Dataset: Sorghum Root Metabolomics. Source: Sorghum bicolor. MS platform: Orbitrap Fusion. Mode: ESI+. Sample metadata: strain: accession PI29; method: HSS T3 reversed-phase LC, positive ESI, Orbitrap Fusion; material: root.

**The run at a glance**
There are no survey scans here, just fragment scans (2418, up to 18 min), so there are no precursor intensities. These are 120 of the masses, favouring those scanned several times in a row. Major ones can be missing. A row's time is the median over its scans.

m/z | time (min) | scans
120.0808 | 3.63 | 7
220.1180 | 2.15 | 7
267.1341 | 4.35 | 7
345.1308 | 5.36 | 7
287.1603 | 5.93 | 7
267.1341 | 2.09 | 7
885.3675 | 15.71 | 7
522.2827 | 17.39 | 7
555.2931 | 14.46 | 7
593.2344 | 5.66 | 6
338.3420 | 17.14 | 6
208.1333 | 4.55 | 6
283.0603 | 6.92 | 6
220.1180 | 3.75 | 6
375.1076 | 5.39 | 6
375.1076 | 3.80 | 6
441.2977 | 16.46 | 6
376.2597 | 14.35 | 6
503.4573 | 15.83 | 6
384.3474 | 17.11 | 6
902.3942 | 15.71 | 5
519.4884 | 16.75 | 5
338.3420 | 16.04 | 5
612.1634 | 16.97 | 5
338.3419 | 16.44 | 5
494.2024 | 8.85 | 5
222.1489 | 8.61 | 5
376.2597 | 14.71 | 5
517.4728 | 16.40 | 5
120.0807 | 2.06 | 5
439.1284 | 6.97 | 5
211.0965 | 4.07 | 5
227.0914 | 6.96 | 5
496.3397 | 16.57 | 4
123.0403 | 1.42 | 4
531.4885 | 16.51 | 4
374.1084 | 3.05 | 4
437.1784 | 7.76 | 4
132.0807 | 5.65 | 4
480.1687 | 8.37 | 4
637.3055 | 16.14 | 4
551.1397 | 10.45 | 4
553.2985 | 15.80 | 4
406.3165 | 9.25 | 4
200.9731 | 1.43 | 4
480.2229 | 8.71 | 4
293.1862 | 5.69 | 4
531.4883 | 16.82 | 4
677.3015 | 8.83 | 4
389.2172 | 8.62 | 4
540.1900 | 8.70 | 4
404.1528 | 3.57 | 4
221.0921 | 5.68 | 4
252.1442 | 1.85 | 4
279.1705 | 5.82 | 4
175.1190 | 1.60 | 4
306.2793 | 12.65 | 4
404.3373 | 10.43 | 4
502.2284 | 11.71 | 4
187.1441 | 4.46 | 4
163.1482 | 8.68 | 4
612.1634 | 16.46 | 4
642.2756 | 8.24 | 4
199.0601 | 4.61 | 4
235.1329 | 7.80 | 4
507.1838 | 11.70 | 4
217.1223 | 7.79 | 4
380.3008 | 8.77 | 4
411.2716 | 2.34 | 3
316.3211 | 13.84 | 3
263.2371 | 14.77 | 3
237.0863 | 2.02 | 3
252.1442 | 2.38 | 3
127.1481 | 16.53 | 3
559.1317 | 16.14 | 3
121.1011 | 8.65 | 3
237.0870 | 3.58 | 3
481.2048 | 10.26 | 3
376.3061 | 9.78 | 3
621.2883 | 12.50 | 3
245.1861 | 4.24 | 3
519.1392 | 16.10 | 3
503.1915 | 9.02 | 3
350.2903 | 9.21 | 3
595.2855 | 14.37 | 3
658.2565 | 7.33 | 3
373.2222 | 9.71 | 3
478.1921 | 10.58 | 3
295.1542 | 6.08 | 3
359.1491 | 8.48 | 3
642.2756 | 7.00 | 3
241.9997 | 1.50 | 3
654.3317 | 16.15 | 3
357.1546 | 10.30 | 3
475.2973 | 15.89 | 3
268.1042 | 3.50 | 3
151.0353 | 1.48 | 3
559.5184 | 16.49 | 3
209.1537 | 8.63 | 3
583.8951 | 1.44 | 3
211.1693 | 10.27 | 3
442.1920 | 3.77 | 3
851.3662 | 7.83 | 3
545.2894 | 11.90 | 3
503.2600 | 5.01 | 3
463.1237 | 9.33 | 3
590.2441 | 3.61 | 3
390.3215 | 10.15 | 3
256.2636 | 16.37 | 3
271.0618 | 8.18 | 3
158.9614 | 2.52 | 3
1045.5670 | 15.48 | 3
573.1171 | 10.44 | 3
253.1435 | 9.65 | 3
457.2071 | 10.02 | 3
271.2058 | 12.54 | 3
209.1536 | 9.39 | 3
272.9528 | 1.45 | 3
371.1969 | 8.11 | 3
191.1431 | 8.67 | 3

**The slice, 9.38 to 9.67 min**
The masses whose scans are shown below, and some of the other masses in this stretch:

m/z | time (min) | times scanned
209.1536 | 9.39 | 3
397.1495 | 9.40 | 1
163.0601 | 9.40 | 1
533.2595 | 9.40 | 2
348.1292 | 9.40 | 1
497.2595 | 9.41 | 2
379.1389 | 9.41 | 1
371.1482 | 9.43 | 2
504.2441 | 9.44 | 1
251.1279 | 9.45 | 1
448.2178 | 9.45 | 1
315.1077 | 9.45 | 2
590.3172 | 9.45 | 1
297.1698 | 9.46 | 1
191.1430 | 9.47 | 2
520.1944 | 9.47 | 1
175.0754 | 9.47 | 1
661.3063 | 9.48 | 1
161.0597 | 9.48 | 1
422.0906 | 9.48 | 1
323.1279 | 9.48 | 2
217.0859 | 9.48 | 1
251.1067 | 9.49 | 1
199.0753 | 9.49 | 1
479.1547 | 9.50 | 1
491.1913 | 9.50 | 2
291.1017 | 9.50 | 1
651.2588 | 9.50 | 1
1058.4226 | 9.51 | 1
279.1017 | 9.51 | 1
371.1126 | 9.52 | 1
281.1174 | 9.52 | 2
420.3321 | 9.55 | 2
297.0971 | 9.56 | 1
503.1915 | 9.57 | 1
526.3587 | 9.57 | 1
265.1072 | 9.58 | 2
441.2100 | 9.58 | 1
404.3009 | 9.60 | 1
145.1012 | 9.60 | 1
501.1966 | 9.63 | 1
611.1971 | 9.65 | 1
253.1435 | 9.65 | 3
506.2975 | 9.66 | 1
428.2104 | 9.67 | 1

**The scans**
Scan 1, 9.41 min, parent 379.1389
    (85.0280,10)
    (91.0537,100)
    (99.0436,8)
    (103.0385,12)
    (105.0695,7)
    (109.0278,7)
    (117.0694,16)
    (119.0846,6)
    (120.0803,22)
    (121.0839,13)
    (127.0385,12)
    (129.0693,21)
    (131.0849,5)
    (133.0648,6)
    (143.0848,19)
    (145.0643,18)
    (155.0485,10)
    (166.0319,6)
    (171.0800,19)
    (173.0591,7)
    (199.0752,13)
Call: Mass differences fit C6H12O6 to 199.0752. By mass alone: 143.0848 C11H11+, 131.0849 C10H11+, 129.0693 C10H9+, 127.0385 C6H7O3+, 120.0803 C8H10N+, 117.0694 C9H9+, 109.0278 C6H5O2+, 105.0695 C8H9+, 103.0385 C4H7O3+, 99.0436 C5H7O2+, 91.0537 C7H7+, 85.0280 C4H5O2+. Often a marker: 120.0803 (phenylalanine immonium), 91.0537 (benzyl or tropylium); isomers are possible. No formula scored well. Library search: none.

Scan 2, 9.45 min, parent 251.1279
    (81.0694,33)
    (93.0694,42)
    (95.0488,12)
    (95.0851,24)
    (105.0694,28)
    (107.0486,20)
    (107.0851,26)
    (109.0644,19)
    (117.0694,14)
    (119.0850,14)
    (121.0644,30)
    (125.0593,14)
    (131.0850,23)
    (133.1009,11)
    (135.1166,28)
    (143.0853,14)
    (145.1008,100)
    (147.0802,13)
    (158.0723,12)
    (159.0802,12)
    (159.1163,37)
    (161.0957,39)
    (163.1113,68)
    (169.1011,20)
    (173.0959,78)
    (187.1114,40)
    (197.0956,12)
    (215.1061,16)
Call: Ion formula C14H19O4+; adduct and structure open. (p = 1.00).
Assigned peaks: 81.0694: C6H9+ | 93.0694: C7H9+ | 95.0488: C6H7O+ | 95.0851: C7H11+ | 105.0694: C8H9+ | 107.0486: C7H7O+ | 107.0851: C8H11+ | 109.0644: C7H9O+ | 117.0694: C9H9+ | 119.0850: C9H11+ | 121.0644: C8H9O+ | 125.0593: C7H9O2+ | 131.0850: C10H11+ | 133.1009: C10H13+ | 135.1166: C10H15+ | 143.0853: C11H11+ | 145.1008: C11H13+ | 147.0802: C10H11O+ | 158.0723: C11H10O+• | 159.0802: C11H11O+ loss of C3H8O3 | 159.1163: C12H15+ loss of C2H4O4 | 161.0957: C11H13O+ loss of C3H6O3 | 163.1113: C11H15O+ loss of C3H4O3 | 169.1011: C13H13+ | 173.0959: C12H13O+ loss of C2H6O3 | 187.1114: C13H15O+ loss of CH2O2 + H2O | 197.0956: C14H13O+ loss of 3 H2O | 215.1061: C14H15O2+ loss of 2 H2O

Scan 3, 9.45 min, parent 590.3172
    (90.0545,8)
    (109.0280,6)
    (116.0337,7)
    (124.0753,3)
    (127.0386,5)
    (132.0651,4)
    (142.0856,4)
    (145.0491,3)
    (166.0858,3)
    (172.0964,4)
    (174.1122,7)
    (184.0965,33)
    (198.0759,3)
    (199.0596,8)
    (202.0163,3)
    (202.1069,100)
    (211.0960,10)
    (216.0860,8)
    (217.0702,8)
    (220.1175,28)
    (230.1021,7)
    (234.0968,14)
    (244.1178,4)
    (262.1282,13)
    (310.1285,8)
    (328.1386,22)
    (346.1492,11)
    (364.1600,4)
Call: Level 4: C28H48NO12+.
Assigned peaks: 90.0545: C3H8NO2+ | 109.0280: C6H5O2+ | 116.0337: C4H6NO3+ | 127.0386: C6H7O3+ | 174.1122: C8H16NO3+ | 184.0965: C9H14NO3+ | 199.0596: C9H11O5+ | 202.1069: C9H16NO4+ | 211.0960: C11H15O4+ | 216.0860: C9H14NO5+ | 217.0702: C9H13O6+ | 220.1175: C9H18NO5+ | 230.1021: C10H16NO5+ | 234.0968: C9H16NO6+ | 262.1282: C11H20NO6+ | 328.1386: C15H22NO7+ | 346.1492: C15H24NO8+ | 364.1600: C15H26NO9+

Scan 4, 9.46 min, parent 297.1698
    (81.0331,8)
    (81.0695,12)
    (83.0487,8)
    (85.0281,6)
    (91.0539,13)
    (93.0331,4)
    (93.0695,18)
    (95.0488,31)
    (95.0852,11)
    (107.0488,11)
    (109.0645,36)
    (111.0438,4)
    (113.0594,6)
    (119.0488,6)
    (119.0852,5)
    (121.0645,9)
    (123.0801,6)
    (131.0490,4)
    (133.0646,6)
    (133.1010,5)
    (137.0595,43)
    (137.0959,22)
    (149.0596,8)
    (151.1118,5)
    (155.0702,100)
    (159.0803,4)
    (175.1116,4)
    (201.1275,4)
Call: Ion formula C16H25O5+; adduct and structure open. (p = 0.99).
Assigned peaks: 81.0331: C5H5O+ | 81.0695: C6H9+ | 83.0487: C5H7O+ | 85.0281: C4H5O2+ | 91.0539: C7H7+ | 93.0695: C7H9+ | 95.0488: C6H7O+ | 95.0852: C7H11+ | 107.0488: C7H7O+ | 109.0645: C7H9O+ | 111.0438: C6H7O2+ | 113.0594: C6H9O2+ | 119.0488: C8H7O+ | 119.0852: C9H11+ | 121.0645: C8H9O+ | 123.0801: C8H11O+ | 133.0646: C9H9O+ | 133.1010: C10H13+ | 137.0595: C8H9O2+ | 137.0959: C9H13O+ | 149.0596: C9H9O2+ | 151.1118: C10H15O+ | 155.0702: C8H11O3+ | 159.0803: C11H11O+

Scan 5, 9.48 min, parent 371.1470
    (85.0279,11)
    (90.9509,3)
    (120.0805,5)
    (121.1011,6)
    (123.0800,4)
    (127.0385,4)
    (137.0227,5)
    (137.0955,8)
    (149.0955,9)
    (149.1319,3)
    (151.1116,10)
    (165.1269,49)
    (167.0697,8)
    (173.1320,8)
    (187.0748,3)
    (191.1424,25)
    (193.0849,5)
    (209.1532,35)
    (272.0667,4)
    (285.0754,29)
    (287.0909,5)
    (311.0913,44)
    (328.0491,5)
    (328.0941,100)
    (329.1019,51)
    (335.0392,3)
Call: By mass alone: 173.1320 C13H17+, 167.0697 C9H11O3+, 165.1269 C11H17O+, 151.1116 C10H15O+, 149.0955 C10H13O+, 137.0955 C9H13O+, 121.1011 C9H13+, 120.0805 C8H10N+, 85.0279 C4H5O2+. No formula scored well. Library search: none.

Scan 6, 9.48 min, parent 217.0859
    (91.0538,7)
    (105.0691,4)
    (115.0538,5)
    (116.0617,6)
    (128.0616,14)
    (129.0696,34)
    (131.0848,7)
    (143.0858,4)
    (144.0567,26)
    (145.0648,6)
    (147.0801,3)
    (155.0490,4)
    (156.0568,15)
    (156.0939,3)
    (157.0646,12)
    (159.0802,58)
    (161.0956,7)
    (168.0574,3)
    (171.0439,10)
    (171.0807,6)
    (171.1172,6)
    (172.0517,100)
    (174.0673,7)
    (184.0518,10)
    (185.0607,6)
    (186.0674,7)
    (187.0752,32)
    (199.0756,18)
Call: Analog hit: 1-[3-hydroxy-2-(2-hydroxypropan-2-yl)-2,3-dihydro-1-benzofuran-5-yl]ethanone | CC(=O)c1ccc2c(c1)C(O)C(C(C)(C)O)O2 | [M+H-H2O]+ | delta -2.0157 | -H2. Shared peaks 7, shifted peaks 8. Ion formula C13H13O3+. The link is tentative.
Assigned peaks: 91.0538: C7H7+ | 105.0691: C8H9+ | 115.0538: C9H7+ | 129.0696: C10H9+ loss of C3H4O3 | 131.0848: C10H11+ loss of C3H2O3 | 143.0858: C11H11+ loss of C2H2O3 | 144.0567: C10H8O+• | 155.0490: C11H7O+ loss of C2H6O2 | 156.0568: C11H8O+• | 157.0646: C11H9O+ loss of C2H4O2 | 159.0802: C11H11O+ loss of C2H2O2 | 172.0517: C11H8O2+• | 187.0752: C12H11O2+ loss of CH2O | 199.0756: C13H11O2+ loss of H2O

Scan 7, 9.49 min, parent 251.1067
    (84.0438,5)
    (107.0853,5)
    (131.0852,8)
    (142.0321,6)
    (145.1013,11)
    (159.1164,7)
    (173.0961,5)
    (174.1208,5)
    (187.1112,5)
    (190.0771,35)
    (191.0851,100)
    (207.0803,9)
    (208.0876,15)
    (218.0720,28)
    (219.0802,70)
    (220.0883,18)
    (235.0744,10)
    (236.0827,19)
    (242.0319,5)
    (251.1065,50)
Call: Ion formula C17H15O2+; adduct and structure open. (p = 1.00).
Assigned peaks: 131.0852: C10H11+ | 190.0771: C15H10+• | 191.0851: C15H11+ loss of C2H4O2 | 207.0803: C15H11O+ loss of C2H4O | 208.0876: C15H12O+• | 218.0720: C16H10O+• | 219.0802: C16H11O+ loss of CH4O | 220.0883: C16H12O+• | 235.0744: C16H11O2+ loss of CH4 | 236.0827: C16H12O2+• | 251.1065: C17H15O2+ (precursor)

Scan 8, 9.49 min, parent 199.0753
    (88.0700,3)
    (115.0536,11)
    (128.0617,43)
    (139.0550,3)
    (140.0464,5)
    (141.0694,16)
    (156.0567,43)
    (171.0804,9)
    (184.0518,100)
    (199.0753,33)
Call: Ion formula C13H11O2+; adduct and structure open. (p = 1.00).
Assigned peaks: 115.0536: C9H7+ loss of C4H4O2 | 128.0617: C10H8+• | 141.0694: C11H9+ loss of C2H2O2 | 156.0567: C11H8O+• | 171.0804: C12H11O+ loss of CO | 184.0518: C12H8O2+• | 199.0753: C13H11O2+ (precursor)

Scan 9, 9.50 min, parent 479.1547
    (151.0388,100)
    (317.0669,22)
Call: Ion formula probably C23H27O11+. (p = 0.54).
Assigned peaks: 151.0388: C8H7O3+

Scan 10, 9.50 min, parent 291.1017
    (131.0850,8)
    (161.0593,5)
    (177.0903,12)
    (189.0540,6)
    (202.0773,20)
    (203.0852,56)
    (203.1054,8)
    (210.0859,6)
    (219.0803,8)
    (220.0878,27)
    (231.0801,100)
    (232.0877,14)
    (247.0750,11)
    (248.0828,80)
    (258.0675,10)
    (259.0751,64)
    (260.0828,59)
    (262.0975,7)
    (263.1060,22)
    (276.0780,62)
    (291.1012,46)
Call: Ion formula C19H15O3+; adduct and structure open. (p = 1.00).
Assigned peaks: 161.0593: C10H9O2+ | 189.0540: C11H9O3+ | 202.0773: C16H10+• | 203.0852: C16H11+ loss of C3H4O3 | 219.0803: C16H11O+ loss of C3H4O2 | 220.0878: C16H12O+• | 231.0801: C17H11O+ loss of C2H4O2 | 232.0877: C17H12O+• | 247.0750: C17H11O2+ loss of C2H4O | 248.0828: C17H12O2+• | 258.0675: C18H10O2+• | 259.0751: C18H11O2+ loss of CH4O | 260.0828: C18H12O2+• | 263.1060: C18H15O2+ loss of CO | 276.0780: C18H12O3+• | 291.1012: C19H15O3+ (precursor)

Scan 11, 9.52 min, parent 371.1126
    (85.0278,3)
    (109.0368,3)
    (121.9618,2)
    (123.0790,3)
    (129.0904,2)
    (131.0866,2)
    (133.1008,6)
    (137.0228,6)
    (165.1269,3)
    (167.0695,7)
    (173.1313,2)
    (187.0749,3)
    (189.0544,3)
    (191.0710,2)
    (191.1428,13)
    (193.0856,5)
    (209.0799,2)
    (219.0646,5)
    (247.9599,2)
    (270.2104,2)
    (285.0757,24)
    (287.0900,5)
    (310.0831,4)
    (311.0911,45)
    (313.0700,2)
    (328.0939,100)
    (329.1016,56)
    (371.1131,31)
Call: Ion formula C20H19O7+; adduct and structure open. (p = 0.98).
Assigned peaks: 133.1008: C10H13+ | 137.0228: C7H5O3+ | 167.0695: C9H11O3+ | 193.0856: C11H13O3+ | 219.0646: C12H11O4+ | 285.0757: C16H13O5+ loss of C4H6O2 | 287.0900: C16H15O5+ loss of C4H4O2 | 311.0911: C18H15O5+ loss of C2H4O2 | 328.0939: C18H16O6+• | 329.1016: C18H17O6+ loss of C2H2O | 371.1131: C20H19O7+ (precursor)

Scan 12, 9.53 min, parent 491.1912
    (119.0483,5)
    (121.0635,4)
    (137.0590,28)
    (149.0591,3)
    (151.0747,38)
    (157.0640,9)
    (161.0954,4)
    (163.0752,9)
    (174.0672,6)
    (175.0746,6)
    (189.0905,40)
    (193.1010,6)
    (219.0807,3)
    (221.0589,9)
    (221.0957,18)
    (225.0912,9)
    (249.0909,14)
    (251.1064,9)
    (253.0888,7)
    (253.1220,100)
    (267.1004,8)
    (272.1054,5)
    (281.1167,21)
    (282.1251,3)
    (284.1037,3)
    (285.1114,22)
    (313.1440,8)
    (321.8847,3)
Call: Ion formula probably C25H31O10+. (p = 0.78).
Assigned peaks: 119.0483: C8H7O+ | 137.0590: C8H9O2+ | 151.0747: C9H11O2+ | 157.0640: C11H9O+ | 161.0954: C11H13O+ | 163.0752: C10H11O2+ | 175.0746: C11H11O2+ | 189.0905: C12H13O2+ | 193.1010: C15H13+ | 221.0589: C15H9O2+ | 221.0957: C16H13O+ | 249.0909: C17H13O2+ | 251.1064: C17H15O2+ | 253.1220: C17H17O2+ | 267.1004: C17H15O3+ | 281.1167: C18H17O3+ | 285.1114: C17H17O4+

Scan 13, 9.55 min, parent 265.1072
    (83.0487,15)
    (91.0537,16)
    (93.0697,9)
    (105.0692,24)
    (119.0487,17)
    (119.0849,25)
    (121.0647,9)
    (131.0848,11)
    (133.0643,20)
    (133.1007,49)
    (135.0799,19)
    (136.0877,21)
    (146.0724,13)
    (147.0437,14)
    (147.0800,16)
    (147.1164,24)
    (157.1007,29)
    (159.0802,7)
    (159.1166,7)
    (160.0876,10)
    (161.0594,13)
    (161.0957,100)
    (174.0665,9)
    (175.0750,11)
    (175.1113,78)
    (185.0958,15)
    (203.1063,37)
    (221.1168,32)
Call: Ion formula C14H17O5+; adduct and structure open. (p = 0.99).
Assigned peaks: 83.0487: C5H7O+ | 91.0537: C7H7+ | 93.0697: C7H9+ | 105.0692: C8H9+ | 119.0487: C8H7O+ | 119.0849: C9H11+ | 121.0647: C8H9O+ | 131.0848: C10H11+ | 133.0643: C9H9O+ | 133.1007: C10H13+ | 135.0799: C9H11O+ | 136.0877: C9H12O+• | 146.0724: C10H10O+• | 147.0437: C9H7O2+ | 147.0800: C10H11O+ | 147.1164: C11H15+ | 157.1007: C12H13+ | 159.0802: C11H11O+ | 159.1166: C12H15+ | 161.0594: C10H9O2+ | 161.0957: C11H13O+ | 175.0750: C11H11O2+ loss of C3H6O3 | 175.1113: C12H15O+ loss of C2H2O4 | 185.0958: C13H13O+ loss of CH4O4 | 203.1063: C13H15O2+ loss of CH2O3 | 221.1168: C13H17O3+ loss of CO2

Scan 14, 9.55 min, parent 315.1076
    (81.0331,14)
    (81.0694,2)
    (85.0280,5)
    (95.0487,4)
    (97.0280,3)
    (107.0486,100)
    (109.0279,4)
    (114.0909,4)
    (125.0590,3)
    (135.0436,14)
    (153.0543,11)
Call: Ion C14H19O8+, likely [M+H]+ of C14H18O8; structure open. (p = 0.72).
Assigned peaks: 81.0331: C5H5O+ | 85.0280: C4H5O2+ | 95.0487: C6H7O+ | 107.0486: C7H7O+ | 109.0279: C6H5O2+ | 135.0436: C8H7O2+ | 153.0543: C8H9O3+

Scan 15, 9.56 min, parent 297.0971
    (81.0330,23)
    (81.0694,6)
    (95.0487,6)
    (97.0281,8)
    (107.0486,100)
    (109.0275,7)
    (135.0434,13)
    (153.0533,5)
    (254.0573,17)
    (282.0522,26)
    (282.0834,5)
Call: Ion formula C14H17O7+; adduct and structure open. (p = 1.00).
Assigned peaks: 81.0330: C5H5O+ | 81.0694: C6H9+ | 95.0487: C6H7O+ | 97.0281: C5H5O2+ | 107.0486: C7H7O+ | 109.0275: C6H5O2+ | 135.0434: C8H7O2+ | 153.0533: C8H9O3+

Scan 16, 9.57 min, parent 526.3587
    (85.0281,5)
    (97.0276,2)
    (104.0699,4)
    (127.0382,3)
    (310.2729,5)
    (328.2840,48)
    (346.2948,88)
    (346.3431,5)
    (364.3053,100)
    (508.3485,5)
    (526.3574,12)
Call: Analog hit: 2-[[3,21-dihydroxy-20-[3,4,5-trihydroxy-6-(hydroxymethyl)oxan-2-yl]oxydocosan-2-yl]amino]acetic acid | CC(O)C(CCCCCCCCCCCCCCCCC(O)C(C)NCC(=O)O)OC1OC(CO)C(O)C(O)C1O | [M+H]+ | delta -68.0626 | -C5H8. (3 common, 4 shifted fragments) So [M+H]+ of C25H51NO10. The link is tentative.
Assigned peaks: 85.0281: C4H5O2+ | 97.0276: C5H5O2+ | 127.0382: C6H7O3+ | 328.2840: C19H38NO3+ | 346.2948: C19H40NO4+ | 364.3053: C19H42NO5+ | 526.3574: C25H52NO10+ (precursor)

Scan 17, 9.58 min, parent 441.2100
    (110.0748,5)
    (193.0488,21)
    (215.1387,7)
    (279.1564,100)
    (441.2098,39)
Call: Ion C20H34NaO9+, likely [M+Na]+ of C20H34O9; structure open. This ion alone may not settle the call. (p = 0.83).
Assigned peaks: 193.0488: C10H9O4+ | 279.1564: C14H24NaO4+ | 441.2098: C20H34NaO9+ (precursor)

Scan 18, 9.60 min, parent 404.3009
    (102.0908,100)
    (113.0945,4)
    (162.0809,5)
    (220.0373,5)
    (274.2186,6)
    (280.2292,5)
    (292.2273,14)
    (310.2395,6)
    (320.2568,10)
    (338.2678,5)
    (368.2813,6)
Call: Ion formula probably C21H42NO6+. (p = 0.78).
Assigned peaks: 102.0908: C5H12NO+ | 320.2568: C20H34NO2+ | 338.2678: C20H36NO3+

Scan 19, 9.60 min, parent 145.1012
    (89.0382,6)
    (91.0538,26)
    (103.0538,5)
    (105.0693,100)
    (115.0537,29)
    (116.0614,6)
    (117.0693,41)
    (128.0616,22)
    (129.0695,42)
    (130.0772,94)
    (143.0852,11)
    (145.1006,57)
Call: Ion formula C11H13+; adduct and structure open. (p = 1.00).
Assigned peaks: 89.0382: C7H5+ loss of C4H8 | 91.0538: C7H7+ loss of C4H6 | 103.0538: C8H7+ loss of C3H6 | 105.0693: C8H9+ loss of C3H4 | 115.0537: C9H7+ loss of C2H6 | 117.0693: C9H9+ loss of C2H4 | 129.0695: C10H9+ loss of CH4 | 130.0772: C10H10+• | 145.1006: C11H13+ (precursor)

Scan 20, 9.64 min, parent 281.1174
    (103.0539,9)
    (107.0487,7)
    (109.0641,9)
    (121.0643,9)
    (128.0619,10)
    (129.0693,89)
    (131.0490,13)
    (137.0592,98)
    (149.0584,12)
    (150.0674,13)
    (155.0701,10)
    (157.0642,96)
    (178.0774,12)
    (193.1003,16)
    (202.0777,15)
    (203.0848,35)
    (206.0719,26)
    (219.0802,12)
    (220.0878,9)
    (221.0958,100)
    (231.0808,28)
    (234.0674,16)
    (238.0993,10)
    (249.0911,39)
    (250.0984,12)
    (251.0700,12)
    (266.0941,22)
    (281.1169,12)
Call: Ion formula C18H17O3+; adduct and structure open. (p = 1.00).
Assigned peaks: 103.0539: C8H7+ | 107.0487: C7H7O+ | 109.0641: C7H9O+ | 121.0643: C8H9O+ | 128.0619: C10H8+• | 129.0693: C10H9+ | 131.0490: C9H7O+ | 137.0592: C8H9O2+ | 149.0584: C9H9O2+ | 150.0674: C9H10O2+• | 155.0701: C8H11O3+ | 157.0642: C11H9O+ | 178.0774: C14H10+• | 193.1003: C15H13+ loss of C3H4O3 | 202.0777: C16H10+• | 203.0848: C16H11+ loss of C2H6O3 | 206.0719: C15H10O+• | 219.0802: C16H11O+ loss of C2H6O2 | 221.0958: C16H13O+ loss of C2H4O2 | 234.0674: C16H10O2+• | 249.0911: C17H13O2+ loss of CH4O | 250.0984: C17H14O2+• | 251.0700: C16H11O3+ loss of C2H6 | 281.1169: C18H17O3+ (precursor)

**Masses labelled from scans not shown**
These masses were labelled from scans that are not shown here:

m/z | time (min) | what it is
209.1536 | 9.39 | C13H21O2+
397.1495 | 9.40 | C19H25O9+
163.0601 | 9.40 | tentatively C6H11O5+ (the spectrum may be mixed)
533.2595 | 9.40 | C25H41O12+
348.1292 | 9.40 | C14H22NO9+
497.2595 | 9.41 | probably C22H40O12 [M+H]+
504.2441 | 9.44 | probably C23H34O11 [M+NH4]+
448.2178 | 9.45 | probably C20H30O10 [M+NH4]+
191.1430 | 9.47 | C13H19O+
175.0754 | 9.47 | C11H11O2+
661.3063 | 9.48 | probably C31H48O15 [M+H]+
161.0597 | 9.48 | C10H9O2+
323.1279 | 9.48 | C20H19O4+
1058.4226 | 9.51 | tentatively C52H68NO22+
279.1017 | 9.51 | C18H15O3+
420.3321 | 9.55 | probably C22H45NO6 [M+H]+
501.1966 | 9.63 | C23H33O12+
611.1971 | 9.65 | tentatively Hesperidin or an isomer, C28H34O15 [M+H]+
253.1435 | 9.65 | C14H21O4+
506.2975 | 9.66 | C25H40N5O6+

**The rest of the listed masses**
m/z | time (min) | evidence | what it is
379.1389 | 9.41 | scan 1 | unknown
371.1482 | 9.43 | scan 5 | unknown
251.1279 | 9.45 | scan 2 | C14H19O4+
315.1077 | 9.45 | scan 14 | probably C14H18O8 [M+H]+
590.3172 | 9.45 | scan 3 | C28H48NO12+
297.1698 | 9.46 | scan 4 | C16H25O5+
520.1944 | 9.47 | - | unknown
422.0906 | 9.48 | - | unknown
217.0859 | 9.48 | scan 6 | C13H13O3+
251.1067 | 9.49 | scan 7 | C17H15O2+
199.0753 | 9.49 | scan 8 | C13H11O2+
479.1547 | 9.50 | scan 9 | tentatively C23H27O11+
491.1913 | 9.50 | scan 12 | tentatively C25H31O10+
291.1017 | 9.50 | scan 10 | C19H15O3+
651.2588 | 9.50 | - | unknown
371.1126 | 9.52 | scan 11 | C20H19O7+
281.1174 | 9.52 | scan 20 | C18H17O3+
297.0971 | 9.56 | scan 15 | C14H17O7+
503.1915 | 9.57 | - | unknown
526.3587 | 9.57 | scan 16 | probably C25H51NO10 [M+H]+
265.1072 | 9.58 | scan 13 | C14H17O5+
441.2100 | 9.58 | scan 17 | probably C20H34O9 [M+Na]+
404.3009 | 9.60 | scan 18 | tentatively C21H42NO6+
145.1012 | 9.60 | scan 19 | C11H13+
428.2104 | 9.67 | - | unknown